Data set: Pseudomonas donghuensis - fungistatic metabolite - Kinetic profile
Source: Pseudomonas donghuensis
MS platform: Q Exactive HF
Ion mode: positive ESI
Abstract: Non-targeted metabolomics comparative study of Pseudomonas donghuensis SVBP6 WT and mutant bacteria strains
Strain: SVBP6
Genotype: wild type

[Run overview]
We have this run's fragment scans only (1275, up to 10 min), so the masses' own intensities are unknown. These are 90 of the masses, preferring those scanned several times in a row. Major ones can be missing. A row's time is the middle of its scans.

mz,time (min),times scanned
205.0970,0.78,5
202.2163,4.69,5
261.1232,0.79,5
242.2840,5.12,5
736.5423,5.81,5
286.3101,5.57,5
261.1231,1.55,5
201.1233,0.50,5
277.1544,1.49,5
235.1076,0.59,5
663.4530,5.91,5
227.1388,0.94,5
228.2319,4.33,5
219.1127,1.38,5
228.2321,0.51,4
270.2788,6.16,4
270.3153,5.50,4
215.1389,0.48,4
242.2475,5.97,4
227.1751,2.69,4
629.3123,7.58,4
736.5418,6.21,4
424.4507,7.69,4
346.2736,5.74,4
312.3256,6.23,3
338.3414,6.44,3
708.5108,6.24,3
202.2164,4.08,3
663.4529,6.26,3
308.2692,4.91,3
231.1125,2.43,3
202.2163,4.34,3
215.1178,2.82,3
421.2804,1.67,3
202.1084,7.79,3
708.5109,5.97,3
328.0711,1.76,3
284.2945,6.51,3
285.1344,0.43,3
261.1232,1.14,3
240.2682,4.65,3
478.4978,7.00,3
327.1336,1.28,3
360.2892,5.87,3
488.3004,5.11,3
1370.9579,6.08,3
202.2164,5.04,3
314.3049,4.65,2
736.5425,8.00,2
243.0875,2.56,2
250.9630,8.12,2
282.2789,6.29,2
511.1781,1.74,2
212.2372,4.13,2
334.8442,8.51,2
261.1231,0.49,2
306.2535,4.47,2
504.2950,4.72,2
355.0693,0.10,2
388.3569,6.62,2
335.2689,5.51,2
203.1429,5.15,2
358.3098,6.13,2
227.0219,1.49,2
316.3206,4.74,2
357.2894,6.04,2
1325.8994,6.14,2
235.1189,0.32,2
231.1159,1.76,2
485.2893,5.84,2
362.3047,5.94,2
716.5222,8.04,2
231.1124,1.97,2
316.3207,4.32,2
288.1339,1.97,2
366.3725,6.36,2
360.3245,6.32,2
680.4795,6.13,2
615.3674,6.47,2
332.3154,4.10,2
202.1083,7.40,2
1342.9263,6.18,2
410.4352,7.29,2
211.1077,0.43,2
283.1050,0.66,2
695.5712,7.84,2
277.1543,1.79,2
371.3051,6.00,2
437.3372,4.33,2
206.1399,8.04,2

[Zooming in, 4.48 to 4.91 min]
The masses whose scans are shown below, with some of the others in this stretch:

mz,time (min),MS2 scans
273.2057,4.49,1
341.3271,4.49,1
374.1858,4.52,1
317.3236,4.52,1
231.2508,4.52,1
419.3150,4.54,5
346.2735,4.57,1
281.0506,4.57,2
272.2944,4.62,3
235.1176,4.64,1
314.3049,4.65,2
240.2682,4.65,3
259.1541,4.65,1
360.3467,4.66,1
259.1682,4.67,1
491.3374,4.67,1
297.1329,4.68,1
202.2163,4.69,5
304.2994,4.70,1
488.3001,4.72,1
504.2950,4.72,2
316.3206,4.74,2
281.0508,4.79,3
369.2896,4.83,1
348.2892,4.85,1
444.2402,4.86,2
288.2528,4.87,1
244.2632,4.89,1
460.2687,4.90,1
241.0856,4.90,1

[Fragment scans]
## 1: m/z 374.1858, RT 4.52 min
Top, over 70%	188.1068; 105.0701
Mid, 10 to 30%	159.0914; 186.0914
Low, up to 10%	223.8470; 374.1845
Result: C23H24N3O2+; most likely C23H23N3O2 as [M+H]+. No structure assigned. (p = 0.85).
Assigned peaks: 374.1845 precursor; 188.1068 C12H14NO+; 186.0914 C12H12NO+; 159.0914 C10H11N2+; 105.0701 C8H9+

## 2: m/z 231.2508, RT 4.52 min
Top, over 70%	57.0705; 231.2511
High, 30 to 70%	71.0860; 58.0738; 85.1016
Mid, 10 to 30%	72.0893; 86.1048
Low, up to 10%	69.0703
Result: The ion is C14H32NO+. The selected precursor is its M+1 isotope peak. (p = 0.98)

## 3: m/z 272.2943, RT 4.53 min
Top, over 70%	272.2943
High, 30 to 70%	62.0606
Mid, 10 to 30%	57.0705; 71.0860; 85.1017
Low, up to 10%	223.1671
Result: C17H38NO+; most likely C17H37NO as [M+H]+. No structure assigned. (p = 0.99).
Candidates for C17H37NO [M+H]+, with the chance of each: 0.12 CCCCCCCCCCCCCC(C)NCCO (in silico); 0.10 2-pentadecoxyethanamine, CCCCCCCCCCCCCCCOCCN; 0.78 other
Assigned peaks: 272.2943 precursor; 85.1017 C6H13+; 71.0860 C5H11+; 62.0606 C2H8NO+; 57.0705 C4H9+

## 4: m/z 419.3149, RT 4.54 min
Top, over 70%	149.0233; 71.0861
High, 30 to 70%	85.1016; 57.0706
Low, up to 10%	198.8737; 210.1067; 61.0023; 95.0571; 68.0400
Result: C26H43O4+; most likely C26H42O4 as [M+H]+. No structure assigned. (p = 0.97). Class: Benzene and substituted derivatives.
Assigned peaks: 149.0233 C8H5O3+; 85.1016 C6H13+; 71.0861 C5H11+; 57.0706 C4H9+

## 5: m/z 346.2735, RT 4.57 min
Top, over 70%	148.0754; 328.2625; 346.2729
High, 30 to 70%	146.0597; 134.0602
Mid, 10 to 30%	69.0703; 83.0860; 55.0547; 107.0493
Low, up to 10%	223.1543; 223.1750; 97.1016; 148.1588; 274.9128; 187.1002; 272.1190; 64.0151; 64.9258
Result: C22H36NO2+; most likely C22H35NO2 as [M+H]+. No structure assigned. (p = 0.82).
Assigned peaks: 346.2729 precursor; 148.0754 C9H10NO+; 146.0597 C9H8NO+; 134.0602 C8H8NO+; 107.0493 C7H7O+; 97.1016 C7H13+; 83.0860 C6H11+; 69.0703 C5H9+; 55.0547 C4H7+

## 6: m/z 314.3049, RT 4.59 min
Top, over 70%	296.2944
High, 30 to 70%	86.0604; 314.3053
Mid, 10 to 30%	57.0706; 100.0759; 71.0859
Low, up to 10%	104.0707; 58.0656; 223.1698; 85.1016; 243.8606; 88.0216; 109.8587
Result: C19H40NO2+; most likely C19H39NO2 as [M+H]+. No structure assigned. (p = 0.82).
Assigned peaks: 314.3053 precursor; 296.2944 C19H38NO+; 104.0707 C4H10NO2+; 100.0759 C5H10NO+; 86.0604 C4H8NO+; 85.1016 C6H13+; 71.0859 C5H11+; 58.0656 C3H8N+; 57.0706 C4H9+

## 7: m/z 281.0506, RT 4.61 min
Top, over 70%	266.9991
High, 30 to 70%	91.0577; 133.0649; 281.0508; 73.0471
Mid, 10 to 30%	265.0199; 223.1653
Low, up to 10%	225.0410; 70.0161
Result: Likely siloxane background ion. (p = 0.95)

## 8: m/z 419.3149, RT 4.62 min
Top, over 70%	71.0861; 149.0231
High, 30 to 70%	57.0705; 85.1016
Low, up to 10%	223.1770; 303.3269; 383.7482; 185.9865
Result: C26H43O4+; most likely C26H42O4 as [M+H]+. No structure assigned. (p = 0.98). Class: Benzene and substituted derivatives.
Assigned peaks: 149.0231 C8H5O3+; 85.1016 C6H13+; 71.0861 C5H11+; 57.0705 C4H9+

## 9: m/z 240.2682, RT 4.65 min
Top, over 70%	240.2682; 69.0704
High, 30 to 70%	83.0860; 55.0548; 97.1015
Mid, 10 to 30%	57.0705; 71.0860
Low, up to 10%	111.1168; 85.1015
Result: The ion is C16H34N+. (p = 1.00).
Assigned peaks: 240.2682 precursor; 111.1168 C8H15+; 97.1015 C7H13+; 85.1015 C6H13+; 83.0860 C6H11+; 71.0860 C5H11+; 69.0704 C5H9+; 57.0705 C4H9+; 55.0548 C4H7+

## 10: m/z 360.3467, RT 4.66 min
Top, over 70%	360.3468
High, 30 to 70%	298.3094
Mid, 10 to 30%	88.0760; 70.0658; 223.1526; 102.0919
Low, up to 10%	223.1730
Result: C21H46NO3+; most likely C21H45NO3 as [M+H]+. No structure assigned.

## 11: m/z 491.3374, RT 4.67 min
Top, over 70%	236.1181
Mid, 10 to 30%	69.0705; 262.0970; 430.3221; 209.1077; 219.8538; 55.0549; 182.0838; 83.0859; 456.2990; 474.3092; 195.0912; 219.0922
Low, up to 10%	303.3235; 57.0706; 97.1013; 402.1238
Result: Candidate ion formulas, none certain: C30H43N4O2+ 0.72. If C30H43N4O2+: fragment formulas: 430.3221 C29H40N3+, 262.0970 C16H12N3O+, 236.1181 C15H14N3+, 219.0922 C15H11N2+, 209.1077 C14H13N2+, 195.0912 C13H11N2+, 97.1013 C7H13+, 83.0859 C6H11+, 69.0705 C5H9+, 57.0706 C4H9+, 55.0549 C4H7+. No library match.

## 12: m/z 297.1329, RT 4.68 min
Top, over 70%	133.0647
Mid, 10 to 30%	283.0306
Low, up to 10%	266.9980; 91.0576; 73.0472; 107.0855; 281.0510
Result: C15H21O6+; most likely C15H20O6 as [M+H]+. No structure assigned. (p = 0.94). Class: Benzene and substituted derivatives.
Assigned peaks: 133.0647 C9H9O+

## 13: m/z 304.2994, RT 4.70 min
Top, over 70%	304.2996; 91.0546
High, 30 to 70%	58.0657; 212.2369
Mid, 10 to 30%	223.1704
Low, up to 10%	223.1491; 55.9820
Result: [M]+ of C21H38N: Benzododecinium, CCCCCCCCCCCC[N+](C)(C)Cc1ccccc1, or an isomer much like it. (p = 0.96). Class: Benzene and substituted derivatives.
Assigned peaks: 304.2996 precursor; 212.2369 C14H30N+; 91.0546 C7H7+; 58.0657 C3H8N+

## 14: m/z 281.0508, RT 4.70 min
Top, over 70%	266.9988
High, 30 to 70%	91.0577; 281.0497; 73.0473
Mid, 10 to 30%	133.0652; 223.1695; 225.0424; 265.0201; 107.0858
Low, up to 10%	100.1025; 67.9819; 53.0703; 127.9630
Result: Likely siloxane background ion. (p = 0.95)

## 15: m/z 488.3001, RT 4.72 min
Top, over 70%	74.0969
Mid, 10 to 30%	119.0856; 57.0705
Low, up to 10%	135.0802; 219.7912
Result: Candidate ion formulas, none certain: C28H42NO6+ 0.62. If C28H42NO6+: assigned product ions: 135.0802 C9H11O+, 119.0856 C9H11+, 74.0969 C4H12N+, 57.0705 C4H9+. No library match.

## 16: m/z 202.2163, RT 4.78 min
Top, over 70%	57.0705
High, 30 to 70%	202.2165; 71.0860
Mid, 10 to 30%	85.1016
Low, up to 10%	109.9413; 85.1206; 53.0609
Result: The ion is C12H28NO+. (p = 1.00).
Assigned peaks: 202.2165 precursor; 85.1016 C6H13+; 71.0860 C5H11+; 57.0705 C4H9+

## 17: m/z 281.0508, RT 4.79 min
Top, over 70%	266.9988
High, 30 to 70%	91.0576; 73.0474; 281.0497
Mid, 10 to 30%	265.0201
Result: Likely siloxane background ion. (p = 0.95)

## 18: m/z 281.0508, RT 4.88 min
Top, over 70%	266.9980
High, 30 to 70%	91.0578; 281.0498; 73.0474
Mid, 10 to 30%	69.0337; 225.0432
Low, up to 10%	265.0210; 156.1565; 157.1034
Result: Likely siloxane background ion. (p = 0.95)

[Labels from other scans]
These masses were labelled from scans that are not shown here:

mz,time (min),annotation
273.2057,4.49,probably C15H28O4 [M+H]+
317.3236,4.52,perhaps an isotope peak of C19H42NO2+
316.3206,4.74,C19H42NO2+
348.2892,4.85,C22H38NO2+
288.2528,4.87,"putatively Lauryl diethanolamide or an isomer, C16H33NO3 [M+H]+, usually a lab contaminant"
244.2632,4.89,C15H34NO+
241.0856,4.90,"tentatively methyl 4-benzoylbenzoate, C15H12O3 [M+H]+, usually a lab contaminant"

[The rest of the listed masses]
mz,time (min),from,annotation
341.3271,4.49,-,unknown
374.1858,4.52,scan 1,probably C23H23N3O2 [M+H]+
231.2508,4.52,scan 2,perhaps an isotope peak of C14H32NO+
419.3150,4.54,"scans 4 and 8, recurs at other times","probably C26H42O4 [M+H]+ (perhaps background, or a peak's tail)"
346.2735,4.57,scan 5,probably C22H35NO2 [M+H]+
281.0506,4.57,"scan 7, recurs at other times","probably a siloxane background ion (perhaps background, or a peak's tail)"
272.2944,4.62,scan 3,probably C17H37NO [M+H]+
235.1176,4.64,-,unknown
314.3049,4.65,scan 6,probably C19H39NO2 [M+H]+
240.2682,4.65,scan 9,C16H34N+
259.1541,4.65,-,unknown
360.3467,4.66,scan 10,probably C21H45NO3 [M+H]+
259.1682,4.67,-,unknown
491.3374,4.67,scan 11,unknown
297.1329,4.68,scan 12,probably C15H20O6 [M+H]+
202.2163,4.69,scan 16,C12H28NO+
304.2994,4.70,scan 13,"Benzododecinium or an isomer, C21H38N [M]+, usually a lab contaminant"
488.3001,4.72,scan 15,unknown
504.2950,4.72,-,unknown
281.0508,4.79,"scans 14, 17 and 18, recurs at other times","probably a siloxane background ion (perhaps background, or a peak's tail)"
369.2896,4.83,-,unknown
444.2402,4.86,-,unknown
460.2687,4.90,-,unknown